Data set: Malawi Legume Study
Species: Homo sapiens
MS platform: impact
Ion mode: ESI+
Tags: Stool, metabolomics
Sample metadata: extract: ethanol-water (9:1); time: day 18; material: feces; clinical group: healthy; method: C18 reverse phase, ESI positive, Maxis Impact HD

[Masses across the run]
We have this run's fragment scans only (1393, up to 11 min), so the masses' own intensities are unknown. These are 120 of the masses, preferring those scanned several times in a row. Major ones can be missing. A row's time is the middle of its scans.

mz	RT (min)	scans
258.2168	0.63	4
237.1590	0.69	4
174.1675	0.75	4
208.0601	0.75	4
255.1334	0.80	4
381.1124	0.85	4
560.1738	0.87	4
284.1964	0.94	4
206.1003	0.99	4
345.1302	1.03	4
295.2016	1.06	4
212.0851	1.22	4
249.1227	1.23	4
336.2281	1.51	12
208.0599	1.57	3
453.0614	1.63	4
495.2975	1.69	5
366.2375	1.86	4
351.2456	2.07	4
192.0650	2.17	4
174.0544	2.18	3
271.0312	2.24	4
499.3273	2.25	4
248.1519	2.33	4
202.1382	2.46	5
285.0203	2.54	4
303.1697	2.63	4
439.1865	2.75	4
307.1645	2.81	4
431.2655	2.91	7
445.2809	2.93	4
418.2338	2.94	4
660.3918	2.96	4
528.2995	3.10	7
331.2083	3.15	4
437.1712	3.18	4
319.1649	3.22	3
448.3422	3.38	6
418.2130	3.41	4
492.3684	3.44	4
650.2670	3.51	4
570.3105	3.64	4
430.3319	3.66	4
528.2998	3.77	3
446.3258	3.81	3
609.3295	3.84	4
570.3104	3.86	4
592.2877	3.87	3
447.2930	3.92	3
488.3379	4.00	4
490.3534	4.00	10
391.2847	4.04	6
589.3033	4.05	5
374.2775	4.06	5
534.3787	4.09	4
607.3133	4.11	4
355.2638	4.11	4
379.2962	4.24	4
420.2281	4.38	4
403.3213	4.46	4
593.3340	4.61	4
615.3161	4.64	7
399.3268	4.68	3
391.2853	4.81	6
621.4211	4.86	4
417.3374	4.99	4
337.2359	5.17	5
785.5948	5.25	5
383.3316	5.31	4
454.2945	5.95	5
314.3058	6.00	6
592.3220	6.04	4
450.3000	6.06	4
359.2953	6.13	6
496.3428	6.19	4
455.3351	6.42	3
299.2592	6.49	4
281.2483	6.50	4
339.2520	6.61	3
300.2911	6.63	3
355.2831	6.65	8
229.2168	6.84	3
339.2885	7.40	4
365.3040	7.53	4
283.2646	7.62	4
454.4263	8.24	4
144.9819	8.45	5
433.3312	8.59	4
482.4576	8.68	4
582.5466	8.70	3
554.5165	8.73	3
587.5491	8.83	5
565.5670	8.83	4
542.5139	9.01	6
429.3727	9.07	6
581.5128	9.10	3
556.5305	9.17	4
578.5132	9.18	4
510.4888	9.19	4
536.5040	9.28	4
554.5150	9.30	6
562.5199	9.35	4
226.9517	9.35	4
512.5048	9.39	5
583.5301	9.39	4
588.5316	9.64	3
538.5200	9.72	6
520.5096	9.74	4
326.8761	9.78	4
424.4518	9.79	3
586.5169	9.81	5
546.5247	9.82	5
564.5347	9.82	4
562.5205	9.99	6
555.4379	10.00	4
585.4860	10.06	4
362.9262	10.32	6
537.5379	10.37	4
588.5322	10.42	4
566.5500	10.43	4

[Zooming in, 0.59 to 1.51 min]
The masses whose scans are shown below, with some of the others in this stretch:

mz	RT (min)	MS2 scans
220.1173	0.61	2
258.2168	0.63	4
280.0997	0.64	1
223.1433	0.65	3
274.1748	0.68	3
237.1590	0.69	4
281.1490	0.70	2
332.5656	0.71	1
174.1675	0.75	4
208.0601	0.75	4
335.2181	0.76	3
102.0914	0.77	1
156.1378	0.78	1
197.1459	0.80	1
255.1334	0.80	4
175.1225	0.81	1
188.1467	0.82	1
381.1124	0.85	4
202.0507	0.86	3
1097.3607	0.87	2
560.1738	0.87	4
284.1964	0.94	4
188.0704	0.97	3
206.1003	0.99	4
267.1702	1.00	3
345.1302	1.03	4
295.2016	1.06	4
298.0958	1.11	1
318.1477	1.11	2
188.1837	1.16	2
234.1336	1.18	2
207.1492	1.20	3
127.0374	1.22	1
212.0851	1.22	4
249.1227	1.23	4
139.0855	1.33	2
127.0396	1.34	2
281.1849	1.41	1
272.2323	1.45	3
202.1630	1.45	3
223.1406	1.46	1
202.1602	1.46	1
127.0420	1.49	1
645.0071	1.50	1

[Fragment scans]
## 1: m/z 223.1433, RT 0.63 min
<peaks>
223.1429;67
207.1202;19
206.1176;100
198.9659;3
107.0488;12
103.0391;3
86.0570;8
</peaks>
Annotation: Ion formula probably C12H19N2O2+. This scan alone may not settle the call.
Peak formulas, by exact mass:
  m/z 107.0488 C7H7O+
  m/z 206.1176 C12H16NO2+ (NH3 lost)
  m/z 223.1429 C12H19N2O2+ precursor

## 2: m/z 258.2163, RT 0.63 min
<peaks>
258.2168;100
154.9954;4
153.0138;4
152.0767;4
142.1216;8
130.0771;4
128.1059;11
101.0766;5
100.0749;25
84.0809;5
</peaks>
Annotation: Candidate ion formulas, none certain: C13H28N3O2+ 0.36. By mass alone: 84.0809 C5H10N+. Often a marker: 84.0809 (lysine or pipecolate immonium); isomers are possible.

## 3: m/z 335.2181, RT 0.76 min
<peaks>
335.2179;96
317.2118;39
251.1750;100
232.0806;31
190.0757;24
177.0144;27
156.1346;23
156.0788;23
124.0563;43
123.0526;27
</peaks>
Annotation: No confident match or formula.

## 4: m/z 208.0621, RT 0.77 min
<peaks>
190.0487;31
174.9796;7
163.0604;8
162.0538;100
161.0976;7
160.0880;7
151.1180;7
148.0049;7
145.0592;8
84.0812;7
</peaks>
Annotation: C10H10NO4+; most likely C10H9NO4 as [M+H]+. No structure assigned. This scan alone may not settle the call.
Chance of each structure for C10H9NO4 [M+H]+:
  2-(6-hydroxy-2-oxo-1,3-dihydroindol-3-yl)acetic acid, O=C(O)CC1C(=O)Nc2cc(O)ccc21, p=0.12
  2-(5-hydroxy-2-oxo-1,3-dihydroindol-3-yl)acetic acid, O=C(O)CC1C(=O)Nc2ccc(O)cc21 (in silico), p=0.05
  other, p=0.83
Peak formulas, by exact mass:
  m/z 162.0538 C9H8NO2+ (CH2O2 lost)
  m/z 190.0487 C10H8NO3+ (H2O lost)

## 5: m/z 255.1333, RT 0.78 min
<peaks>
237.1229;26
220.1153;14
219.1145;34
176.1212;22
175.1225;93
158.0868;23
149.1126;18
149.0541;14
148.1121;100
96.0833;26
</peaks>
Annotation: [M+H]+ of C12H18N2O4; a weak lead is pyrraline, NC(CCCCn1c(C=O)ccc1CO)C(=O)O or something close to it.
Chance of each structure for C12H18N2O4 [M+H]+:
  pyrraline, NC(CCCCn1c(C=O)ccc1CO)C(=O)O, p=0.43
  other, p=0.57
Peak formulas, by exact mass:
  m/z 148.1121 C10H14N+
  m/z 149.0541 C4H9N2O4+
  m/z 175.1225 C11H15N2+ (CH4O4 lost)
  m/z 237.1229 C12H17N2O3+ (H2O lost)

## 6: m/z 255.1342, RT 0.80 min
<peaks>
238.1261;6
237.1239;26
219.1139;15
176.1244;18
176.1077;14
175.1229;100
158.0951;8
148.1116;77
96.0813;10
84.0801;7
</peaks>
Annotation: Tentatively pyrraline, NC(CCCCn1c(C=O)ccc1CO)C(=O)O (C12H18N2O4, [M+H]+). Class: Carboxylic acids and derivatives.
Chance of each structure for C12H18N2O4 [M+H]+:
  pyrraline, NC(CCCCn1c(C=O)ccc1CO)C(=O)O, p=0.67
  NC(CCCCc1cc(CO)[nH]c1C=O)C(=O)O, p=0.04
  other, p=0.29
Peak formulas, by exact mass:
  m/z 84.0801 C5H10N+
  m/z 96.0813 C6H10N+
  m/z 148.1116 C10H14N+
  m/z 158.0951 C11H12N+
  m/z 175.1229 C11H15N2+ (CH4O4 lost)
  m/z 176.1077 C11H14NO+ (CH5NO3 lost)
  m/z 237.1239 C12H17N2O3+ (H2O lost)

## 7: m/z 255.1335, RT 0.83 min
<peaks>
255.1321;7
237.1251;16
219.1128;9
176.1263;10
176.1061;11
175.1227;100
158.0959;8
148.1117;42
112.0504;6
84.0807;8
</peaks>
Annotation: Tentatively pyrraline, NC(CCCCn1c(C=O)ccc1CO)C(=O)O (C12H18N2O4, [M+H]+).
Chance of each structure for C12H18N2O4 [M+H]+:
  pyrraline, NC(CCCCn1c(C=O)ccc1CO)C(=O)O, p=0.68
  NC(CCCCc1cc(CO)[nH]c1C=O)C(=O)O, p=0.04
  other, p=0.28
Peak formulas, by exact mass:
  m/z 84.0807 C5H10N+
  m/z 148.1117 C10H14N+
  m/z 158.0959 C11H12N+
  m/z 175.1227 C11H15N2+ (CH4O4 lost)
  m/z 176.1061 C11H14NO+ (CH5NO3 lost)
  m/z 219.1128 C12H15N2O2+ (2 H2O lost)
  m/z 255.1321 C12H19N2O4+ precursor

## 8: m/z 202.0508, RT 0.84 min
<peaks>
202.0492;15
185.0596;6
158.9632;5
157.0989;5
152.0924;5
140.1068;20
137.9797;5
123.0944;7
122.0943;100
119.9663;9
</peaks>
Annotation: Likely Cyclamate, O=S(=O)(O)NC1CCCCC1 (C6H13NO3S, [M+Na]+). Class: Organic sulfuric acids and derivatives. This scan alone may not settle the call.
Chance of each structure for C6H13NO3S [M+Na]+:
  Cyclamate, O=S(=O)(O)NC1CCCCC1, p=0.73
  other, p=0.27
Peak formulas, by exact mass:
  m/z 122.0943 C6H13NNa+ (SO3 lost)
  m/z 202.0492 C6H13NNaO3S+ precursor

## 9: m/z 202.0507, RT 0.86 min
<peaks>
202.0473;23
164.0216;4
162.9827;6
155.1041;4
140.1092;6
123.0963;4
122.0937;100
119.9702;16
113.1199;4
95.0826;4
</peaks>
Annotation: Likely Cyclamate, O=S(=O)(O)NC1CCCCC1 (C6H13NO3S, [M+Na]+). This scan alone may not settle the call.
Chance of each structure for C6H13NO3S [M+Na]+:
  Cyclamate, O=S(=O)(O)NC1CCCCC1, p=0.73
  other, p=0.27
Peak formulas, by exact mass:
  m/z 122.0937 C6H13NNa+ (SO3 lost)

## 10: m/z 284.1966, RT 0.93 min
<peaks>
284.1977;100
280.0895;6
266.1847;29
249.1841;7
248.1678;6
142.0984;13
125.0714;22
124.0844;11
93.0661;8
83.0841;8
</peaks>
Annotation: Ion formula probably C14H26N3O3+.

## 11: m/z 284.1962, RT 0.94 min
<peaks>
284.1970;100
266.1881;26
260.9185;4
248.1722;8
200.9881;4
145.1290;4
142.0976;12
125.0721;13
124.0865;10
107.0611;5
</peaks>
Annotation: Ion formula probably C14H26N3O3+. This scan alone may not settle the call.

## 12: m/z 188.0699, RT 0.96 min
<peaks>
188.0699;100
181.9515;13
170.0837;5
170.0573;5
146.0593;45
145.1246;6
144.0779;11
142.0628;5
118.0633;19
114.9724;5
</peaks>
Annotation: Ion formula C11H10NO2+; adduct and structure open.

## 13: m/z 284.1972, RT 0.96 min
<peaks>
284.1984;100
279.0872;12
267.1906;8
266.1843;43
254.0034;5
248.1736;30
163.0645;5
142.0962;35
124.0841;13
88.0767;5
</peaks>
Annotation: C14H26N3O3+; most likely C14H25N3O3 as [M+H]+. No structure assigned.
Chance of each structure for C14H25N3O3 [M+H]+:
  CCC(O)CCCCC(=O)NC(CO)Cc1cnc[nH]1 (in silico), p=0.11
  other, p=0.89
Peak formulas, by exact mass:
  m/z 142.0962 C6H12N3O+
  m/z 248.1736 C14H22N3O+ (2 H2O lost)
  m/z 266.1843 C14H24N3O2+ (H2O lost)
  m/z 284.1984 C14H26N3O3+ precursor

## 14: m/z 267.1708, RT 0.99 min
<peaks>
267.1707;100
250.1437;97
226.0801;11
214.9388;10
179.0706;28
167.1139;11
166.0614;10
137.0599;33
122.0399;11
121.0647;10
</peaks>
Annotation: C14H23N2O3+; most likely C14H22N2O3 as [M+H]+. No structure assigned.
Chance of each structure for C14H22N2O3 [M+H]+:
  COc1cc(CCC(=O)NCCCCN)ccc1O, p=0.14
  other, p=0.86
Peak formulas, by exact mass:
  m/z 121.0647 C8H9O+
  m/z 137.0599 C8H9O2+
  m/z 179.0706 C10H11O3+ (C4H12N2 lost)
  m/z 250.1437 C14H20NO3+ (NH3 lost)
  m/z 267.1707 C14H23N2O3+ precursor

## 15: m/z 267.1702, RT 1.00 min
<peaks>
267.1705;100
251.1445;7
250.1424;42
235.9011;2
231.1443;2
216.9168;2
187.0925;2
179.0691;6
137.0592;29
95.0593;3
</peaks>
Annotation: Tentatively COc1cc(CCC(=O)NCCCCN)ccc1O (C14H22N2O3, [M+H]+). Class: Phenols.
Chance of each structure for C14H22N2O3 [M+H]+:
  COc1cc(CCC(=O)NCCCCN)ccc1O, p=0.67
  other, p=0.33
Peak formulas, by exact mass:
  m/z 95.0593 C5H7N2+
  m/z 137.0592 C8H9O2+
  m/z 179.0691 C10H11O3+ (C4H12N2 lost)
  m/z 250.1424 C14H20NO3+ (NH3 lost)
  m/z 267.1705 C14H23N2O3+ precursor

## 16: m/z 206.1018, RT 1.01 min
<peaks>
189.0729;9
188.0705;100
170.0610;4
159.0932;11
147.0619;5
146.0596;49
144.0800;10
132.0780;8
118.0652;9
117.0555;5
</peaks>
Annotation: By mass alone: 118.0652 C8H8N+.

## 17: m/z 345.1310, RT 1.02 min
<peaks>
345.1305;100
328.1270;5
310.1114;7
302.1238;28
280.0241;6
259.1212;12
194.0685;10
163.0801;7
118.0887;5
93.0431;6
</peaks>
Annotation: Ion formula probably C19H21O6+. This scan alone may not settle the call.

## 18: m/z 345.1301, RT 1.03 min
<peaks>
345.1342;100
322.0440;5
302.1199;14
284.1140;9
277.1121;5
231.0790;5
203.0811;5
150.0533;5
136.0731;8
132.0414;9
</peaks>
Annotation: Candidate ion formulas, none certain: C14H21N2O8+ 0.16.

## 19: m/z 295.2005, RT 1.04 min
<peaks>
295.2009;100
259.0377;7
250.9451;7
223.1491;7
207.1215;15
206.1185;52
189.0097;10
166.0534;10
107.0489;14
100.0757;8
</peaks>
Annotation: Ion formula probably C16H27N2O3+. This scan alone may not settle the call.

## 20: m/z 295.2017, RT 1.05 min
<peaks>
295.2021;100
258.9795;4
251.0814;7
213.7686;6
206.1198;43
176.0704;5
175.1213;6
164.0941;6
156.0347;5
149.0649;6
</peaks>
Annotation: Ion formula probably C16H27N2O3+. This scan alone may not settle the call.

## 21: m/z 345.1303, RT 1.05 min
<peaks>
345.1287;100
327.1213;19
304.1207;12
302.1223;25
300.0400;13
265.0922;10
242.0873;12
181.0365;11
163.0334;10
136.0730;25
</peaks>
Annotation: Neutral losses: HNCO to 302.1223.

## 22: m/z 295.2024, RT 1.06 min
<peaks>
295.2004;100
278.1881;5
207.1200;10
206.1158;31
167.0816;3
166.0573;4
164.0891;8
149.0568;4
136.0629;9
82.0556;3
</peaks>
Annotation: C16H27N2O3+; most likely C16H26N2O3 as [M+H]+. No structure assigned.
Peak formulas, by exact mass:
  m/z 167.0816 C8H11N2O2+
  m/z 206.1158 C12H16NO2+ (C4H11NO lost)
  m/z 295.2004 C16H27N2O3+ precursor

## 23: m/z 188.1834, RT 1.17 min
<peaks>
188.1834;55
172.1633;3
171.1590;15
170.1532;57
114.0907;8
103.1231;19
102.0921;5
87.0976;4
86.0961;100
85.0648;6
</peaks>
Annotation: No confident match or formula.

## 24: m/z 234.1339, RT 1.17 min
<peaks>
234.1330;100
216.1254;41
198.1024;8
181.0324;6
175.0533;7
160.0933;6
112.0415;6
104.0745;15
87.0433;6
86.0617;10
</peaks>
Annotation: Ion formula probably C10H20NO5+.

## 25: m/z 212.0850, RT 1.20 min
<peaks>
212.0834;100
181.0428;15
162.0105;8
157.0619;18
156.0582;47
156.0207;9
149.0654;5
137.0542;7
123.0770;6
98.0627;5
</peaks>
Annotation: Neutral losses: CH5N to 181.0428, C4H8 to 156.0207.

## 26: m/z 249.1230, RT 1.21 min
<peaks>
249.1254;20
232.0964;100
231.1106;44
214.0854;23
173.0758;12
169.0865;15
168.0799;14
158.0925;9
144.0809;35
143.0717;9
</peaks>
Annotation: C13H17N2O3+; most likely C13H16N2O3 as [M+H]+. No structure assigned.
Peak formulas, by exact mass:
  m/z 144.0809 C10H10N+
  m/z 168.0799 C12H10N+
  m/z 169.0865 C9H13O3+ (C4H4N2 lost)
  m/z 214.0854 C13H12NO2+ (H2O + NH3 lost)
  m/z 231.1106 C13H15N2O2+ (H2O lost)
  m/z 232.0964 C13H14NO3+ (NH3 lost)
  m/z 249.1254 C13H17N2O3+ precursor

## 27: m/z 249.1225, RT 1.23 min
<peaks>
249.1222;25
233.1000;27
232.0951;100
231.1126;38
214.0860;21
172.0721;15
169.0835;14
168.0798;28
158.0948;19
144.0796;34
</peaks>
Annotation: C13H17N2O3+; most likely C13H16N2O3 as [M+H]+. No structure assigned.
Peak formulas, by exact mass:
  m/z 144.0796 C10H10N+
  m/z 158.0948 C11H12N+ (C2H5NO3 lost)
  m/z 168.0798 C12H10N+
  m/z 214.0860 C13H12NO2+ (H2O + NH3 lost)
  m/z 231.1126 C13H15N2O2+ (H2O lost)
  m/z 232.0951 C13H14NO3+ (NH3 lost)
  m/z 249.1222 C13H17N2O3+ precursor

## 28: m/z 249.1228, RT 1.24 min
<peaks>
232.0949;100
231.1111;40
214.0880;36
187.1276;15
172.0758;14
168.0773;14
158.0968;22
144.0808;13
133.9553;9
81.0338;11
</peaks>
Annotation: C13H17N2O3+; most likely C13H16N2O3 as [M+H]+. No structure assigned.
Chance of each structure for C13H16N2O3 [M+H]+:
  2-amino-3-[2-(2-hydroxyethyl)-1H-indol-3-yl]propanoic acid, NC(Cc1c(CCO)[nH]c2ccccc12)C(=O)O, p=0.14
  other, p=0.86
Peak formulas, by exact mass:
  m/z 81.0338 C5H5O+
  m/z 144.0808 C10H10N+
  m/z 158.0968 C11H12N+ (C2H5NO3 lost)
  m/z 172.0758 C11H10NO+ (C2H7NO2 lost)
  m/z 231.1111 C13H15N2O2+ (H2O lost)
  m/z 232.0949 C13H14NO3+ (NH3 lost)

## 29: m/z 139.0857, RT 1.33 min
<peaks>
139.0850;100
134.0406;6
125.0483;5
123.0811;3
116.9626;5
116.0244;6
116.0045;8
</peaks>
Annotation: Ion formula probably C7H11N2O+. This scan alone may not settle the call.

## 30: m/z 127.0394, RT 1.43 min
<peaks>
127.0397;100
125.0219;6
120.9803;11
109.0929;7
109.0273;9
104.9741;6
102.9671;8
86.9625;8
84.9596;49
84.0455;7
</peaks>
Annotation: Reads as inorganic or metal-containing ion.

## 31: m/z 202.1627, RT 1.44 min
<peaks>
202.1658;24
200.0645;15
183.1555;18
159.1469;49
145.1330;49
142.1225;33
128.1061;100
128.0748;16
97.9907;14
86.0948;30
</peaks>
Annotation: Unassigned.

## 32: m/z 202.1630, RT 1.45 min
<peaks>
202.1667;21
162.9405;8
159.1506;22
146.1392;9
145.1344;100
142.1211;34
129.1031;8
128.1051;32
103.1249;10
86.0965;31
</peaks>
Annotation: By mass alone: 86.0965 C5H12N+. Often a marker: 86.0965 (leucine or isoleucine immonium); isomers are possible.

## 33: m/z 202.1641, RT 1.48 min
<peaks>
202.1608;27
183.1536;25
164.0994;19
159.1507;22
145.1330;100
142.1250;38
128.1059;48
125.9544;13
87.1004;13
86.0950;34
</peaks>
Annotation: Unassigned.

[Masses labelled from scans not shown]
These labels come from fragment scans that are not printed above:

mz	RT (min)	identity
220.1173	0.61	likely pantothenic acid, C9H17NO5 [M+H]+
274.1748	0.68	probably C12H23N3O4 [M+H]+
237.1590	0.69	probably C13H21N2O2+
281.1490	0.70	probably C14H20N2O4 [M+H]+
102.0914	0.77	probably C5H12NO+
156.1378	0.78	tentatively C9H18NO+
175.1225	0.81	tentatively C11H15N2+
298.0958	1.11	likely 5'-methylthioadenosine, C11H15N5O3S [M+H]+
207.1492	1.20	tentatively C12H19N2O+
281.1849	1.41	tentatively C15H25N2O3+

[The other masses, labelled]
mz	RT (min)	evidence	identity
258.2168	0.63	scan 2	unknown
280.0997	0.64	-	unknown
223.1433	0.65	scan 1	tentatively C12H19N2O2+
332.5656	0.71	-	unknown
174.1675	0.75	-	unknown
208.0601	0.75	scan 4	probably C10H9NO4 [M+H]+
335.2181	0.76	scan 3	unknown
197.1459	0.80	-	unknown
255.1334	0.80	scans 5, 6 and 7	tentatively pyrraline or an isomer, C12H18N2O4 [M+H]+
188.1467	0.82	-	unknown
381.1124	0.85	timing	probably [2M+Na]+ of the molecule that gives 202.0507 (likely Cyclamate)
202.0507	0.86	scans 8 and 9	likely Cyclamate, C6H13NO3S [M+Na]+
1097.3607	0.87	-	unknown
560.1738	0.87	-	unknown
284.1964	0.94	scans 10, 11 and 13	probably C14H25N3O3 [M+H]+
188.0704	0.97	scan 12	probably C11H10NO2+
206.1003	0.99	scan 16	unknown
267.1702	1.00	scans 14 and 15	tentatively COc1cc(CCC(=O)NCCCCN)ccc1O, C14H22N2O3 [M+H]+
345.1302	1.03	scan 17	tentatively C19H21O6+
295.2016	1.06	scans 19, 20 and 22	probably C16H26N2O3 [M+H]+
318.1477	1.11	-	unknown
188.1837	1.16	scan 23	unknown
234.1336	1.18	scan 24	tentatively C10H20NO5+
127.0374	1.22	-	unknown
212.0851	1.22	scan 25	unknown
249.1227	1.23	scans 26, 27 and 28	probably C13H16N2O3 [M+H]+
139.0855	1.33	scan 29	tentatively C7H11N2O+
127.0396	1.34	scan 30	probably an inorganic or metal-containing ion
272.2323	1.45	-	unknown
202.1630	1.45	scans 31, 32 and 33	unknown
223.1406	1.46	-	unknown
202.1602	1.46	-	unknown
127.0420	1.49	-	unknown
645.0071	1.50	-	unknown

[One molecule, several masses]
- At 0.86 min, 2 masses probably come from one molecule, likely Cyclamate (C6H13NO3S): 202.0507 [M+Na]+ and 381.1124 [2M+Na]+.